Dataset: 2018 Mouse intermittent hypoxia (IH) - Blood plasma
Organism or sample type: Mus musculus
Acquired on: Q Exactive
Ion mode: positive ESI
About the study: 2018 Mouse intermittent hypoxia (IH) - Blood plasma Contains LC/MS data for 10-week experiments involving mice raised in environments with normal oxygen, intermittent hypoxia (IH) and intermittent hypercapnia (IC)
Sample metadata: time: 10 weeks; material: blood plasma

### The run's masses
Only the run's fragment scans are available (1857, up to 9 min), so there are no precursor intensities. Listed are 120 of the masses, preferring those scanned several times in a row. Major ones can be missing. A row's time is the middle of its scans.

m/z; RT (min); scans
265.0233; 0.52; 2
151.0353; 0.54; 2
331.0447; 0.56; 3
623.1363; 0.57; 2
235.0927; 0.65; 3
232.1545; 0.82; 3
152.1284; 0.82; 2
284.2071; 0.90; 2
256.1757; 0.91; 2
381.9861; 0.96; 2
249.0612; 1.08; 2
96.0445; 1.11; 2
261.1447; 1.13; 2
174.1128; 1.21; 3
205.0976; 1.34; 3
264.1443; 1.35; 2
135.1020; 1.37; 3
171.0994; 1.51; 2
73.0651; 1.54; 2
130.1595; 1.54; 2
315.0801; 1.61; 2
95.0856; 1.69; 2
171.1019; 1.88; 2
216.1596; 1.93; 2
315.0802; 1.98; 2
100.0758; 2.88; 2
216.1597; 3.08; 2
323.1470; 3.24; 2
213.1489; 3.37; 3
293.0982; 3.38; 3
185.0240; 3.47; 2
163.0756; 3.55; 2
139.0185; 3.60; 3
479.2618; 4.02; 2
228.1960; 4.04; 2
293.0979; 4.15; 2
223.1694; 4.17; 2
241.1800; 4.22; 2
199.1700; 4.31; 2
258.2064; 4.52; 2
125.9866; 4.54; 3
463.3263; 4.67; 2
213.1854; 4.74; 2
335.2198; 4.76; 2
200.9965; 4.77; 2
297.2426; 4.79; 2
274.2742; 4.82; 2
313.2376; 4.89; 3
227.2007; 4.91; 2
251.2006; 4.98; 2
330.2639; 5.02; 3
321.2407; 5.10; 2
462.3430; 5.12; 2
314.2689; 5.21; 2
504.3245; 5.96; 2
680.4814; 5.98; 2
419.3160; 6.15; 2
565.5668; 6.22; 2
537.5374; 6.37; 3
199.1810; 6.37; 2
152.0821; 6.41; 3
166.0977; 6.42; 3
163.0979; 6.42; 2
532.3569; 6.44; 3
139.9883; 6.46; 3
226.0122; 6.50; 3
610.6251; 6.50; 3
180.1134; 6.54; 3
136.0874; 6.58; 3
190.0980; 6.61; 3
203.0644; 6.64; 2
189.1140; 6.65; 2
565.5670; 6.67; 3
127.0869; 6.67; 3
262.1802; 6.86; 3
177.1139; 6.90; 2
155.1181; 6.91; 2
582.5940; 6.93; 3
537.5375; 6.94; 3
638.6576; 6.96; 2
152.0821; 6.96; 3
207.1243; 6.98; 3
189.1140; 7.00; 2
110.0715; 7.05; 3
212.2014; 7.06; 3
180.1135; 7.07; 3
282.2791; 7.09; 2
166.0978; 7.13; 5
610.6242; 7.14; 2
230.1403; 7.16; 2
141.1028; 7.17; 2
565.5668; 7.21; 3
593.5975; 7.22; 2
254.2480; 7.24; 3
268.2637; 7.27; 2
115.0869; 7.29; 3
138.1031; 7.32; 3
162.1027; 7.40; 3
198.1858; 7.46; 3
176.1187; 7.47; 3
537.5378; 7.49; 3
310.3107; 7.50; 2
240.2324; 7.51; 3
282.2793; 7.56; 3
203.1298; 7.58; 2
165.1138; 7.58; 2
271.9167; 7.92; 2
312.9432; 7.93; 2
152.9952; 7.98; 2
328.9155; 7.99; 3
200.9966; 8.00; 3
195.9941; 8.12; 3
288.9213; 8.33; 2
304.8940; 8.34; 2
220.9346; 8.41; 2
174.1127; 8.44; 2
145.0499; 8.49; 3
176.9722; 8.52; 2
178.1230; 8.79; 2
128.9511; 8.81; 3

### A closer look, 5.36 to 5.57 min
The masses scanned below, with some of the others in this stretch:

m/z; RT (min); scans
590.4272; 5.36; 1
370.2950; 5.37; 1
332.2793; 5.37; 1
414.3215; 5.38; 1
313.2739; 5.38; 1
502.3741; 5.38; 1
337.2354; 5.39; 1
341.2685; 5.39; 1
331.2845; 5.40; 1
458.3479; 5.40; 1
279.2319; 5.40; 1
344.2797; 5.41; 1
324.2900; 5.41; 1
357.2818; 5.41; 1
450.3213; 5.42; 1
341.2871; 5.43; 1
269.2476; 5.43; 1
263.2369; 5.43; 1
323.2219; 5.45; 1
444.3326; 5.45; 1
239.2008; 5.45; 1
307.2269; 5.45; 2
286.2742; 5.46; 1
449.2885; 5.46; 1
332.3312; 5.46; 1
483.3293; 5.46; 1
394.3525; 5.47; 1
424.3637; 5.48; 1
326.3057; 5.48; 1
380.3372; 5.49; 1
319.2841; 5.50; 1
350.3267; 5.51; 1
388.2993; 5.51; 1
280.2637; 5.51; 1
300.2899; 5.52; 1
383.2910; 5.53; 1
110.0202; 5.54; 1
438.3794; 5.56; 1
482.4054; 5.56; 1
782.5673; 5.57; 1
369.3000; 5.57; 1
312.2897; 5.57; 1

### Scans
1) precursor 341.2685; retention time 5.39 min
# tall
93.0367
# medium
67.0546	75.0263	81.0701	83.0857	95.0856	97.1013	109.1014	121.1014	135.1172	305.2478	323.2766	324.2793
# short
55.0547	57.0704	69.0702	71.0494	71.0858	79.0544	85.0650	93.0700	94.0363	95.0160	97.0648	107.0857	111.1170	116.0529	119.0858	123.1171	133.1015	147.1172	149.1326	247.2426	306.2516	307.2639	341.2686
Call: C20H37O4+; most likely C20H36O4 as [M+H]+. No structure assigned. Much of the strong signal is not assigned to this ion.

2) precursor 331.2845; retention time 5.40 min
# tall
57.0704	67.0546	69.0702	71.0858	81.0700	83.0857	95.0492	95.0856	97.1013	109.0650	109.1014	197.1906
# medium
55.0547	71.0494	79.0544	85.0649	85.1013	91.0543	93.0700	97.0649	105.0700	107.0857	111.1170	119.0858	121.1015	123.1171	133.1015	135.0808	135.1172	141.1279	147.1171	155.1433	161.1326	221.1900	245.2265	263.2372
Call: C19H39O4+; most likely C19H38O4 as [M+H]+. No structure assigned.
Fragment ions: 55.0547 C4H7+; 57.0704 C4H9+; 67.0546 C5H7+; 69.0702 C5H9+; 71.0494 C4H7O+; 71.0858 C5H11+; 79.0544 C6H7+; 81.0700 C6H9+; 83.0857 C6H11+; 85.0649 C5H9O+; 85.1013 C6H13+; 91.0543 C7H7+; 93.0700 C7H9+; 95.0492 C6H7O+; 95.0856 C7H11+; 97.0649 C6H9O+; 97.1013 C7H13+; 105.0700 C8H9+; 107.0857 C8H11+; 109.0650 C7H9O+; 109.1014 C8H13+; 111.1170 C8H15+; 119.0858 C9H11+; 121.1015 C9H13+; 123.1171 C9H15+; 133.1015 C10H13+; 135.0808 C9H11O+; 135.1172 C10H15+; 141.1279 C9H17O+ (loss of C10H22O3); 147.1171 C11H15+; 155.1433 C10H19O+ (loss of C9H20O3); 161.1326 C12H17+; 197.1906 C13H25O+ (loss of C6H14O3); 245.2265 C18H29+; 263.2372 C18H31O+

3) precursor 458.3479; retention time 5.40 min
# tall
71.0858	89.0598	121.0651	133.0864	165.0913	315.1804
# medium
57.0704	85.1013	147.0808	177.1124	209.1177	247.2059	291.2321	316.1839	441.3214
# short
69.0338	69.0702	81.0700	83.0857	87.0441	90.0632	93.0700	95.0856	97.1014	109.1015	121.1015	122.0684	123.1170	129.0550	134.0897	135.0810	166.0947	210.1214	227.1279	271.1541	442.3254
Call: C25H48NO6+; most likely C25H44O6 as [M+NH4]+. No structure assigned. Class: Benzene and substituted derivatives.
Possible structures for C25H44O6 [M+NH4]+ (probability): CCCCCCC(C)(C)c1ccc(OCCOCCOCCOCCOCCO)cc1, p=28%; CCCCCCCCCc1ccc(OCCOCCOCCOCCOCCO)cc1, p=14%; none of these, p=58%
Fragment ions: 57.0704 C4H9+; 69.0338 C4H5O+; 71.0858 C5H11+; 81.0700 C6H9+; 85.1013 C6H13+; 87.0441 C4H7O2+; 93.0700 C7H9+; 95.0856 C7H11+; 97.1014 C7H13+; 121.0651 C8H9O+; 147.0808 C10H11O+; 165.0913 C10H13O2+; 209.1177 C12H17O3+; 227.1279 C12H19O4+; 247.2059 C17H27O+; 315.1804 C16H27O6+ (loss of C9H21N); 441.3214 C25H45O6+ (loss of NH3)

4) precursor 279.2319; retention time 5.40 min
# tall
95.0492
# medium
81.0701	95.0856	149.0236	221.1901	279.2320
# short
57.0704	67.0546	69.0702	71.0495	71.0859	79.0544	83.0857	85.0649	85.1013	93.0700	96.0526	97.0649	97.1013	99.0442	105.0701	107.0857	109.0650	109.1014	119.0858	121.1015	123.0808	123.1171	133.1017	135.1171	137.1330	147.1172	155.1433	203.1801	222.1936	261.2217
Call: The ion is C18H31O2+.
Fragment ions: 57.0704 C4H9+; 67.0546 C5H7+; 69.0702 C5H9+; 71.0859 C5H11+; 81.0701 C6H9+ (loss of C12H22O2); 83.0857 C6H11+ (loss of C12H20O2); 93.0700 C7H9+ (loss of C11H22O2); 95.0492 C6H7O+ (loss of C12H24O); 95.0856 C7H11+ (loss of C11H20O2); 97.1013 C7H13+ (loss of C11H18O2); 99.0442 C5H7O2+ (loss of C13H24); 107.0857 C8H11+ (loss of C10H20O2); 109.0650 C7H9O+ (loss of C11H22O); 109.1014 C8H13+ (loss of C10H18O2); 121.1015 C9H13+ (loss of C9H18O2); 221.1901 C15H25O+ (loss of C3H6O); 279.2320 C18H31O2+ precursor

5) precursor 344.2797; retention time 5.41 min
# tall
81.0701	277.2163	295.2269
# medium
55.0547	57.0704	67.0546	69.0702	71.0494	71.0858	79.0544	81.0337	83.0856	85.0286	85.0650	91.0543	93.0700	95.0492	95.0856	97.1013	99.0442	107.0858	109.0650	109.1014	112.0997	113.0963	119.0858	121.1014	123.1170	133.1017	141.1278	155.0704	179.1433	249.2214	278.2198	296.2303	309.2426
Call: C19H38NO4+; most likely C19H34O4 as [M+NH4]+. No structure assigned. Class: Fatty Acyls.
Fragment ions: 55.0547 C4H7+; 57.0704 C4H9+; 67.0546 C5H7+; 69.0702 C5H9+; 71.0494 C4H7O+; 71.0858 C5H11+; 79.0544 C6H7+; 81.0337 C5H5O+; 81.0701 C6H9+; 83.0856 C6H11+; 85.0286 C4H5O2+; 85.0650 C5H9O+; 91.0543 C7H7+; 93.0700 C7H9+; 95.0492 C6H7O+; 95.0856 C7H11+; 97.1013 C7H13+; 99.0442 C5H7O2+; 107.0858 C8H11+; 109.0650 C7H9O+; 109.1014 C8H13+; 113.0963 C7H13O+; 119.0858 C9H11+; 121.1014 C9H13+; 123.1170 C9H15+; 133.1017 C10H13+; 141.1278 C9H17O+; 155.0704 C8H11O3+; 179.1433 C12H19O+; 249.2214 C17H29O+; 277.2163 C18H29O2+; 295.2269 C18H31O3+; 309.2426 C19H33O3+ (loss of H2O + NH3)

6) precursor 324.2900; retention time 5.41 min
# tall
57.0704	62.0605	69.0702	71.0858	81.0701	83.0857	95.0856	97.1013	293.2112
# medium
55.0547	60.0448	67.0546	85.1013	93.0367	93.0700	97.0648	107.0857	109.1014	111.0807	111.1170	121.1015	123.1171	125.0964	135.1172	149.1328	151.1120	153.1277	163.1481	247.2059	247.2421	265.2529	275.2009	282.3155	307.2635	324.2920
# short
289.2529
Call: Lipid: NAE 18:2 (C20H37NO2, [M+H]+).
Fragment ions: 55.0547 C4H7+; 57.0704 C4H9+; 60.0448 C2H6NO+; 62.0605 C2H8NO+; 67.0546 C5H7+; 69.0702 C5H9+; 71.0858 C5H11+; 81.0701 C6H9+; 83.0857 C6H11+; 85.1013 C6H13+; 93.0700 C7H9+; 95.0856 C7H11+; 97.0648 C6H9O+; 97.1013 C7H13+; 107.0857 C8H11+; 109.1014 C8H13+; 111.0807 C7H11O+; 111.1170 C8H15+; 121.1015 C9H13+; 123.1171 C9H15+; 125.0964 C8H13O+ (loss of C12H25NO); 135.1172 C10H15+ (loss of C10H23NO2); 149.1328 C11H17+ (loss of C9H21NO2); 151.1120 C10H15O+ (loss of C10H23NO); 153.1277 C10H17O+ (loss of C10H21NO); 163.1481 C12H19+ (loss of C8H19NO2); 247.2059 C17H27O+; 247.2421 C18H31+ (loss of C2H7NO2); 265.2529 C18H33O+ (loss of C2H5NO); 289.2529 C20H33O+ (loss of H2O + NH3); 307.2635 C20H35O2+ (loss of NH3); 324.2920 C20H38NO2+ precursor

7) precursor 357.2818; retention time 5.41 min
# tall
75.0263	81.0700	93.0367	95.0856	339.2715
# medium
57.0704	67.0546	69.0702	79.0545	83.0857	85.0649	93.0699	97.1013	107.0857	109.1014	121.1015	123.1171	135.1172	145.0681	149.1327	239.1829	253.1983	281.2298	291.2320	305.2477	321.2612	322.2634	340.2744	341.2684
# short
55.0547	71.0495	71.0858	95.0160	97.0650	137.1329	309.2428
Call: Losses from the precursor: H2O to 339.2715, 2 H2O to 321.2612. By mass alone: 149.1327 C11H17+, 137.1329 C10H17+, 135.1172 C10H15+, 123.1171 C9H15+, 121.1015 C9H13+, 109.1014 C8H13+, 107.0857 C8H11+, 97.1013 C7H13+, 97.0650 C6H9O+, 95.0856 C7H11+, 93.0699 C7H9+, 85.0649 C5H9O+, 83.0857 C6H11+, 81.0700 C6H9+, 79.0545 C6H7+, 71.0858 C5H11+, 71.0495 C4H7O+, 69.0702 C5H9+, 67.0546 C5H7+, 57.0704 C4H9+, 55.0547 C4H7+. Formula candidates: C21H41O2S+ 0.12.

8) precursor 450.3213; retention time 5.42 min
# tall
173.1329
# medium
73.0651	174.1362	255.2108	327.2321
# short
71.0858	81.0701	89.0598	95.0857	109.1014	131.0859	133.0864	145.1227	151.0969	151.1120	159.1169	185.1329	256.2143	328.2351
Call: [M+NH4]+ of C26H40O5, probably CC(C)c1ccc2c(c1)CCC1C(C)(C(=O)OCCOCCOCCO)CCCC21C. Class: Prenol lipids.
Possible structures for C26H40O5 [M+NH4]+ (probability): CC(C)c1ccc2c(c1)CCC1C(C)(C(=O)OCCOCCOCCO)CCCC21C, p=73%; none of these, p=27%
Fragment ions: 73.0651 C4H9O+; 173.1329 C13H17+; 185.1329 C14H17+; 255.2108 C19H27+ (loss of C7H17NO5)

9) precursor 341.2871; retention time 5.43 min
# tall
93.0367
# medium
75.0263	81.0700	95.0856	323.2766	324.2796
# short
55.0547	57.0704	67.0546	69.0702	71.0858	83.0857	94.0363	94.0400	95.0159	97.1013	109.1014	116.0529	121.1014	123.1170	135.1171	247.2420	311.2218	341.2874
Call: Losses from the precursor: H2O to 323.2766. By mass alone: 109.1014 C8H13+, 95.0856 C7H11+, 81.0700 C6H9+, 67.0546 C5H7+. Formula candidates: C21H41OS+ 0.12.

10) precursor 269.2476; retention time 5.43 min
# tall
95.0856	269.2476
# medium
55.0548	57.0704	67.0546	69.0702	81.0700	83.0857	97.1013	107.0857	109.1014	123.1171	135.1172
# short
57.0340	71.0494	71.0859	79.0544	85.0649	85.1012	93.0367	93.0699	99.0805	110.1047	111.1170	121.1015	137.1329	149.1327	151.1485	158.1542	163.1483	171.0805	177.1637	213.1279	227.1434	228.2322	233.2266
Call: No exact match. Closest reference: FA 16:1 ([M+H]+ 255.2319), shifted by +14.0157 (+CH2). That gives C17H32O2 ([M+H]+). Suggests one more CH2 (methylated form or homolog). The scaffold is a hypothesis.
Fragment ions: 55.0548 C4H7+; 57.0340 C3H5O+; 57.0704 C4H9+; 67.0546 C5H7+; 69.0702 C5H9+; 71.0494 C4H7O+ (loss of C13H26O); 71.0859 C5H11+ (loss of C12H22O2); 79.0544 C6H7+; 81.0700 C6H9+ (loss of C11H24O2); 83.0857 C6H11+ (loss of C11H22O2); 85.0649 C5H9O+ (loss of C12H24O); 85.1012 C6H13+ (loss of C11H20O2); 93.0699 C7H9+; 95.0856 C7H11+ (loss of C10H22O2); 97.1013 C7H13+ (loss of C10H20O2); 99.0805 C6H11O+ (loss of C11H22O); 107.0857 C8H11+; 109.1014 C8H13+ (loss of C9H20O2); 111.1170 C8H15+ (loss of C9H18O2); 121.1015 C9H13+; 123.1171 C9H15+ (loss of C8H18O2); 135.1172 C10H15+; 137.1329 C10H17+ (loss of C7H16O2); 151.1485 C11H19+ (loss of C6H14O2); 269.2476 C17H33O2+ precursor

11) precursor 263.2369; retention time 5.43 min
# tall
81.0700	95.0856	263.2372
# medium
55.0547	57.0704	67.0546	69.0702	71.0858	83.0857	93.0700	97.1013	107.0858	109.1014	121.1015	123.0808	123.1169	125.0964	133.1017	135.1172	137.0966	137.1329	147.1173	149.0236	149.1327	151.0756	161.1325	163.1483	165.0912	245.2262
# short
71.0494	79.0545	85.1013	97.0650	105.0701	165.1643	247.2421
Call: The ion is C18H31O+. Class: Fatty Acyls.
Fragment ions: 55.0547 C4H7+; 57.0704 C4H9+; 67.0546 C5H7+ (loss of C13H24O); 69.0702 C5H9+ (loss of C13H22O); 71.0494 C4H7O+ (loss of C14H24); 71.0858 C5H11+ (loss of C13H20O); 79.0545 C6H7+ (loss of C12H24O); 81.0700 C6H9+ (loss of C12H22O); 83.0857 C6H11+ (loss of C12H20O); 85.1013 C6H13+ (loss of C12H18O); 93.0700 C7H9+ (loss of C11H22O); 95.0856 C7H11+ (loss of C11H20O); 97.0650 C6H9O+ (loss of C12H22); 97.1013 C7H13+ (loss of C11H18O); 105.0701 C8H9+ (loss of C10H22O); 107.0858 C8H11+ (loss of C10H20O); 109.1014 C8H13+ (loss of C10H18O); 121.1015 C9H13+ (loss of C9H18O); 123.0808 C8H11O+ (loss of C10H20); 123.1169 C9H15+ (loss of C9H16O); 125.0964 C8H13O+ (loss of C10H18); 133.1017 C10H13+ (loss of C8H18O); 135.1172 C10H15+ (loss of C8H16O); 137.0966 C9H13O+ (loss of C9H18); 137.1329 C10H17+ (loss of C8H14O); 147.1173 C11H15+ (loss of C7H16O); 149.1327 C11H17+ (loss of C7H14O); 161.1325 C12H17+ (loss of C6H14O); 163.1483 C12H19+ (loss of C6H12O); 165.1643 C12H21+ (loss of C6H10O); 245.2262 C18H29+ (loss of H2O); 263.2372 C18H31O+ precursor

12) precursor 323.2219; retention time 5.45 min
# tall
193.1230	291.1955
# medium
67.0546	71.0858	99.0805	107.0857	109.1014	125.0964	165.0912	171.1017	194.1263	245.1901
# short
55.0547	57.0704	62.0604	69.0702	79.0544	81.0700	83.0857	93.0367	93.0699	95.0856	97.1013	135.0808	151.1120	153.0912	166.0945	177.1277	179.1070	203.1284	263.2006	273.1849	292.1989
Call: C19H31O4+; most likely C19H30O4 as [M+H]+. No structure assigned.
Fragment ions: 67.0546 C5H7+; 71.0858 C5H11+; 79.0544 C6H7+; 81.0700 C6H9+; 83.0857 C6H11+; 93.0699 C7H9+; 97.1013 C7H13+; 99.0805 C6H11O+; 107.0857 C8H11+; 109.1014 C8H13+; 125.0964 C8H13O+ (loss of C11H18O3); 135.0808 C9H11O+ (loss of C10H20O3); 151.1120 C10H15O+ (loss of C9H16O3); 153.0912 C9H13O2+ (loss of C10H18O2); 165.0912 C10H13O2+ (loss of C9H18O2); 171.1017 C9H15O3+ (loss of C10H16O); 177.1277 C12H17O+ (loss of C7H14O3); 193.1230 C12H17O2+ (loss of C7H14O2); 203.1284 C10H19O4+ (loss of C9H12); 245.1901 C17H25O+ (loss of C2H6O3); 263.2006 C17H27O2+ (loss of C2H4O2); 291.1955 C18H27O3+ (loss of CH4O)

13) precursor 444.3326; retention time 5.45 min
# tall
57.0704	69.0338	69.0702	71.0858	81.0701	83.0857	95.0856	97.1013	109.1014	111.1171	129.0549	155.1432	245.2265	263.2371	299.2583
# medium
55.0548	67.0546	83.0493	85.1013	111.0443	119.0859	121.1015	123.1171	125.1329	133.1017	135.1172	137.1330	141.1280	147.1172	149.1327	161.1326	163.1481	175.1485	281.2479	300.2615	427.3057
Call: C24H46NO6+; most likely C24H42O6 as [M+NH4]+. No structure assigned.
Possible structures for C24H42O6 [M+NH4]+ (probability): CCCCCCCCC1OC1CCCCCCCC(=O)OC1COC2C(O)COC12 (in silico), p=11%; CCCCCCC(O)CC=CCCCCCCCC(=O)OC1COC2C(O)COC12, p=7%; none of these, p=82%
Fragment ions: 55.0548 C4H7+; 57.0704 C4H9+; 67.0546 C5H7+; 69.0338 C4H5O+; 69.0702 C5H9+; 71.0858 C5H11+; 81.0701 C6H9+; 83.0493 C5H7O+; 83.0857 C6H11+; 85.1013 C6H13+; 95.0856 C7H11+; 97.1013 C7H13+; 109.1014 C8H13+; 111.0443 C6H7O2+; 111.1171 C8H15+; 119.0859 C9H11+; 121.1015 C9H13+; 123.1171 C9H15+; 125.1329 C9H17+; 129.0549 C6H9O3+; 133.1017 C10H13+; 135.1172 C10H15+; 137.1330 C10H17+; 141.1280 C9H17O+; 147.1172 C11H15+; 149.1327 C11H17+; 155.1432 C10H19O+; 161.1326 C12H17+; 163.1481 C12H19+; 175.1485 C13H19+; 263.2371 C18H31O+ (loss of C6H15NO5); 281.2479 C18H33O2+ (loss of C6H13NO4); 299.2583 C18H35O3+ (loss of C6H11NO3); 427.3057 C24H43O6+ (loss of NH3)

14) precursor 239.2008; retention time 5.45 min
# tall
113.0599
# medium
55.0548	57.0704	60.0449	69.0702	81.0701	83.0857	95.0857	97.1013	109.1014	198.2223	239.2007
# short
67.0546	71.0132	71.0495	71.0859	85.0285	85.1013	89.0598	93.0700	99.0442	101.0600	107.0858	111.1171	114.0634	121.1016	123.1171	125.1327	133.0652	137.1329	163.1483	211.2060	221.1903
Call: C15H27O2+; most likely C15H26O2 as [M+H]+. No structure assigned.
Fragment ions: 55.0548 C4H7+ (loss of C11H20O2); 57.0704 C4H9+ (loss of C11H18O2); 67.0546 C5H7+ (loss of C10H20O2); 69.0702 C5H9+ (loss of C10H18O2); 71.0132 C3H3O2+ (loss of C12H24); 71.0495 C4H7O+ (loss of C11H20O); 71.0859 C5H11+ (loss of C10H16O2); 81.0701 C6H9+ (loss of C9H18O2); 83.0857 C6H11+ (loss of C9H16O2); 85.1013 C6H13+ (loss of C9H14O2); 95.0857 C7H11+ (loss of C8H16O2); 97.1013 C7H13+ (loss of C8H14O2); 99.0442 C5H7O2+ (loss of C10H20); 101.0600 C5H9O2+ (loss of C10H18); 109.1014 C8H13+ (loss of C7H14O2); 111.1171 C8H15+ (loss of C7H12O2); 113.0599 C6H9O2+ (loss of C9H18); 123.1171 C9H15+ (loss of C6H12O2); 221.1903 C15H25O+ (loss of H2O); 239.2007 C15H27O2+ precursor

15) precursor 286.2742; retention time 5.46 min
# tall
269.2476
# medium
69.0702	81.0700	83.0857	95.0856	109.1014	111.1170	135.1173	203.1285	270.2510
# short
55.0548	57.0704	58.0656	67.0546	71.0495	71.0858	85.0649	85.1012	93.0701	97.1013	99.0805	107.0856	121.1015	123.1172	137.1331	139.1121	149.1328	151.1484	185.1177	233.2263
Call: Appears at about the same time as scan 10, and together they fit one molecule, C17H32O2, as [M+H]+ there and [M+NH4]+ here. So this ion is probably C17H36NO2+.
Fragment ions: 55.0548 C4H7+; 57.0704 C4H9+; 67.0546 C5H7+; 69.0702 C5H9+; 81.0700 C6H9+; 83.0857 C6H11+; 85.0649 C5H9O+; 85.1012 C6H13+; 93.0701 C7H9+; 95.0856 C7H11+; 97.1013 C7H13+ (loss of C10H23NO2); 107.0856 C8H11+; 109.1014 C8H13+; 111.1170 C8H15+ (loss of C9H21NO2); 121.1015 C9H13+; 123.1172 C9H15+; 135.1173 C10H15+; 137.1331 C10H17+; 149.1328 C11H17+; 151.1484 C11H19+; 269.2476 C17H33O2+ (loss of NH3)

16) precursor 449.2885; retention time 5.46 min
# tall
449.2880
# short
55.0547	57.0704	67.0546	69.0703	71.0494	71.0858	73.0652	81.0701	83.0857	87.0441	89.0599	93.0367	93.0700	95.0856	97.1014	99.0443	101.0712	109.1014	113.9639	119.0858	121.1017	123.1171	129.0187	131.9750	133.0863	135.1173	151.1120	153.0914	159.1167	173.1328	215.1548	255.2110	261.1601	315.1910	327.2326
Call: Appears at about the same time as scan 13, and together they fit one molecule, C24H42O6, as [M+NH4]+ there and [M+Na]+ here. Without that clue: By mass alone: 173.1328 C13H17+, 159.1167 C12H15+, 153.0914 C9H13O2+, 151.1120 C10H15O+, 135.1173 C10H15+, 133.0863 C6H13O3+, 129.0187 C5H5O4+, 123.1171 C9H15+, 121.1017 C9H13+, 119.0858 C9H11+, 109.1014 C8H13+, 101.0712 C4H9N2O+, 99.0443 C5H7O2+, 97.1014 C7H13+, 95.0856 C7H11+, 93.0700 C7H9+, 89.0599 C4H9O2+, 87.0441 C4H7O2+, 83.0857 C6H11+, 81.0701 C6H9+, 73.0652 C4H9O+, 71.0858 C5H11+, 71.0494 C4H7O+, 69.0703 C5H9+, 67.0546 C5H7+, 57.0704 C4H9+, 55.0547 C4H7+. Often a marker: 133.0863 (polyethylene glycol unit), 89.0599 (polyethylene glycol unit); isomers are possible. Formula candidates: C26H41O6+ 0.14.

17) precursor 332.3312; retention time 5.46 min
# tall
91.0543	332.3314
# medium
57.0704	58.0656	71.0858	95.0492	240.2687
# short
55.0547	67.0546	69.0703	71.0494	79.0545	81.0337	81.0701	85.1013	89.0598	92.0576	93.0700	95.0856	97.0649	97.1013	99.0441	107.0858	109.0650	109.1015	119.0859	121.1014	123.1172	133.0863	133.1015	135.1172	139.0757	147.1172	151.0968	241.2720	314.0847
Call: [M]+ of C23H42N; probably Benzyl-dimethyl-tetradecylammonium, CCCCCCCCCCCCCC[N+](C)(C)Cc1ccccc1 or a near isomer. Class: Benzene and substituted derivatives.
Fragment ions: 57.0704 C4H9+; 58.0656 C3H8N+; 67.0546 C5H7+; 69.0703 C5H9+; 71.0858 C5H11+; 81.0701 C6H9+; 85.1013 C6H13+; 91.0543 C7H7+; 93.0700 C7H9+; 95.0856 C7H11+; 107.0858 C8H11+; 109.1015 C8H13+; 119.0859 C9H11+; 121.1014 C9H13+; 240.2687 C16H34N+ (loss of C7H8); 332.3314 C23H42N+ precursor

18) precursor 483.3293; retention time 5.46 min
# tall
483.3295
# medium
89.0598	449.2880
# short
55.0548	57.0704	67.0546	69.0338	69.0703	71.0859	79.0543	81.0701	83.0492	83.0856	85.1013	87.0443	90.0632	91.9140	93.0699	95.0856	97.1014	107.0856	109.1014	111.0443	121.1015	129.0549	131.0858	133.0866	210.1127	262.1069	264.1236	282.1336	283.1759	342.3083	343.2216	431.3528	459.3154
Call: Ion formula probably C25H48NaO7+.
Fragment ions: 55.0548 C4H7+; 57.0704 C4H9+; 67.0546 C5H7+; 69.0338 C4H5O+; 69.0703 C5H9+; 71.0859 C5H11+; 79.0543 C6H7+; 81.0701 C6H9+; 83.0492 C5H7O+; 83.0856 C6H11+; 85.1013 C6H13+; 87.0443 C4H7O2+; 93.0699 C7H9+; 95.0856 C7H11+; 97.1014 C7H13+; 107.0856 C8H11+; 109.1014 C8H13+; 111.0443 C6H7O2+; 121.1015 C9H13+; 129.0549 C6H9O3+; 131.0858 C10H11+; 283.1759 C12H27O7+; 483.3295 C25H48NaO7+ precursor

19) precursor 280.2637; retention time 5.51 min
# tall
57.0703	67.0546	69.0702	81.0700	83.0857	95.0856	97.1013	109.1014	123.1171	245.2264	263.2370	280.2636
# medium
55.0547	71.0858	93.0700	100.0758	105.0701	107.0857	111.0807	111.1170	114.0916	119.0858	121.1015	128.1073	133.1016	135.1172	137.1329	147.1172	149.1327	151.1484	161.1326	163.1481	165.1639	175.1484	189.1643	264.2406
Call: Tentatively the lipid FA 18:2 amide (C18H33NO, [M+H]+).
Fragment ions: 55.0547 C4H7+; 57.0703 C4H9+; 67.0546 C5H7+; 69.0702 C5H9+; 71.0858 C5H11+; 81.0700 C6H9+ (loss of C12H25NO); 83.0857 C6H11+ (loss of C12H23NO); 93.0700 C7H9+ (loss of C11H25NO); 95.0856 C7H11+ (loss of C11H23NO); 97.1013 C7H13+ (loss of C11H21NO); 100.0758 C5H10NO+ (loss of C13H24); 105.0701 C8H9+; 107.0857 C8H11+ (loss of C10H23NO); 109.1014 C8H13+ (loss of C10H21NO); 111.0807 C7H11O+ (loss of C11H23N); 111.1170 C8H15+ (loss of C10H19NO); 114.0916 C6H12NO+ (loss of C12H22); 119.0858 C9H11+; 121.1015 C9H13+ (loss of C9H21NO); 123.1171 C9H15+ (loss of C9H19NO); 128.1073 C7H14NO+ (loss of C11H20); 133.1016 C10H13+; 135.1172 C10H15+ (loss of C8H19NO); 137.1329 C10H17+ (loss of C8H17NO); 147.1172 C11H15+; 149.1327 C11H17+ (loss of C7H17NO); 151.1484 C11H19+ (loss of C7H15NO); 163.1481 C12H19+ (loss of C6H15NO); 165.1639 C12H21+ (loss of C6H13NO); 245.2264 C18H29+ (loss of H2O + NH3); 263.2370 C18H31O+ (loss of NH3); 280.2636 C18H34NO+ precursor

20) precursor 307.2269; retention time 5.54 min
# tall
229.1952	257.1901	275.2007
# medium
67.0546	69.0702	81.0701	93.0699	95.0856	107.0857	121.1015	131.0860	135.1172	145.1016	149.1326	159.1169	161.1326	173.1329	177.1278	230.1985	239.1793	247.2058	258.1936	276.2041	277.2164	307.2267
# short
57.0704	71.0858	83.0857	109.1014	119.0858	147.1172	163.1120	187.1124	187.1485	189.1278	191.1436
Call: The ion is C19H31O3+.
Possible structures for C19H30O3 [M+H]+ (probability): CCC=CCC1=C(CCCCCCCC(=O)OC)CCC1=O (in silico), p=8%; CCCCC=CC1=C(CCCCCCC(=O)OC)C(=O)CC1, p=5%; CCCC=CC1=C(CCCCCCCC(=O)OC)C(=O)CC1, p=5%; none of these, p=82%
Fragment ions: 57.0704 C4H9+; 67.0546 C5H7+; 69.0702 C5H9+; 71.0858 C5H11+; 81.0701 C6H9+; 83.0857 C6H11+; 93.0699 C7H9+; 95.0856 C7H11+; 107.0857 C8H11+; 109.1014 C8H13+ (loss of C11H18O3); 119.0858 C9H11+ (loss of C10H20O3); 121.1015 C9H13+ (loss of C10H18O3); 131.0860 C10H11+ (loss of C9H20O3); 135.1172 C10H15+ (loss of C9H16O3); 145.1016 C11H13+ (loss of C8H18O3); 147.1172 C11H15+ (loss of C8H16O3); 149.1326 C11H17+ (loss of C8H14O3); 159.1169 C12H15+ (loss of C7H16O3); 161.1326 C12H17+ (loss of C7H14O3); 163.1120 C11H15O+ (loss of C8H16O2); 173.1329 C13H17+ (loss of C6H14O3); 177.1278 C12H17O+ (loss of C7H14O2); 187.1485 C14H19+ (loss of C5H12O3); 189.1278 C13H17O+ (loss of C6H14O2); 191.1436 C13H19O+ (loss of C6H12O2); 229.1952 C17H25+ (loss of C2H6O3); 239.1793 C18H23+; 247.2058 C17H27O+ (loss of C2H4O2); 257.1901 C18H25O+; 275.2007 C18H27O2+ (loss of CH4O); 277.2164 C18H29O2+ (loss of CH2O); 307.2267 C19H31O3+ precursor

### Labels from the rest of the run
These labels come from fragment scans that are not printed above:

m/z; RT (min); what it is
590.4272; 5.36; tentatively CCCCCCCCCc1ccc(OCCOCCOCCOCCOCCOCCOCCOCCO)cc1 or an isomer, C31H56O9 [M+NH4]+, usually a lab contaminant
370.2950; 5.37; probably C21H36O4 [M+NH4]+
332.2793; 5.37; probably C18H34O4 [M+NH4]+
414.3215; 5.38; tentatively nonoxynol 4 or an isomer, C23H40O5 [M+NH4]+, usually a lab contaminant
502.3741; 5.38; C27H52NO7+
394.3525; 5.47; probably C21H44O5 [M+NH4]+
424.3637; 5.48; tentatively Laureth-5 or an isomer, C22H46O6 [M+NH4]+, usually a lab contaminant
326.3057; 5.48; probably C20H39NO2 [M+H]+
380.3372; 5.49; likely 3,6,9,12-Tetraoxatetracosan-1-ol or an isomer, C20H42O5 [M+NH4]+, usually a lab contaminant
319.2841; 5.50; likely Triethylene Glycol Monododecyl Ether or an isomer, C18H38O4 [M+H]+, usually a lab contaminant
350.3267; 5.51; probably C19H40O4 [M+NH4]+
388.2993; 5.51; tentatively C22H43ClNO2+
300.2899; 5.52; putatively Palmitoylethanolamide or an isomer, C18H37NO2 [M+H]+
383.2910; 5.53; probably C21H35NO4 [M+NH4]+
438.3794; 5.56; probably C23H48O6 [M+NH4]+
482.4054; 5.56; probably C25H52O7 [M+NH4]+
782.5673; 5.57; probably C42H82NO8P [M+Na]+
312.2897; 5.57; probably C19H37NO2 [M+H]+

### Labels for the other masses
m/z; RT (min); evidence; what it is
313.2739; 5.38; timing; probably [M+H-H2O]+ of the molecule that gives 331.2845 (C19H38O4)
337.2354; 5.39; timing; probably [M+Na]+ of the molecule that gives 332.2793 (C18H34O4)
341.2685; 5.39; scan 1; probably C20H36O4 [M+H]+ (the spectrum may be mixed)
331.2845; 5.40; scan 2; probably C19H38O4 [M+H]+
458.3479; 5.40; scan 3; probably C25H44O6 [M+NH4]+
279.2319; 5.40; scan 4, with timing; probably [M+H-2H2O]+ of the molecule that gives 332.2793 (C18H34O4)
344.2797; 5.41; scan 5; probably C19H34O4 [M+NH4]+
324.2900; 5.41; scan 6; NAE 18:2, C20H37NO2 [M+H]+
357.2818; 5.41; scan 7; not assigned
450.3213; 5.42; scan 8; likely CC(C)c1ccc2c(c1)CCC1C(C)(C(=O)OCCOCCOCCO)CCCC21C, C26H40O5 [M+NH4]+, usually a lab contaminant
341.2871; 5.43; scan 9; not assigned
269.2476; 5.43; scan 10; probably C17H32O2 [M+H]+
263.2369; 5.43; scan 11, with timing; probably [M+H-NH3]+ of the molecule that gives 280.2637 (tentatively FA 18:2 amide)
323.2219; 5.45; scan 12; probably C19H30O4 [M+H]+
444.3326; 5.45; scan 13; probably C24H42O6 [M+NH4]+
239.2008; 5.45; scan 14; probably C15H26O2 [M+H]+
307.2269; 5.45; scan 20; C19H31O3+
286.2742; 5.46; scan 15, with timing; probably [M+NH4]+ of the molecule that gives 269.2476 (C17H32O2)
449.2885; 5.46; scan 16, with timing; probably [M+Na]+ of the molecule that gives 444.3326 (C24H42O6)
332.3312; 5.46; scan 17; likely Benzyl-dimethyl-tetradecylammonium or an isomer, C23H42N [M]+, usually a lab contaminant
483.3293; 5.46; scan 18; tentatively C25H48NaO7+
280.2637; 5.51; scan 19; tentatively FA 18:2 amide, C18H33NO [M+H]+
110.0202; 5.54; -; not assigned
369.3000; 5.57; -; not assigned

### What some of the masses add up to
- At 5.37 min, 3 masses probably come from one molecule, C18H34O4: 332.2793 [M+NH4]+, 337.2354 [M+Na]+ and 279.2319 [M+H-2H2O]+.
- At 5.40 min, 2 masses probably come from one molecule, C19H38O4: 331.2845 [M+H]+ and 313.2739 [M+H-H2O]+.
- At 5.43 min, 2 masses probably come from one molecule, C17H32O2: 269.2476 [M+H]+ and 286.2742 [M+NH4]+.
- At 5.45 min, 2 masses probably come from one molecule, C24H42O6: 444.3326 [M+NH4]+ and 449.2885 [M+Na]+.
- At 5.51 min, 2 masses probably come from one molecule, tentatively FA 18:2 amide (C18H33NO): 280.2637 [M+H]+ and 263.2369 [M+H-NH3]+.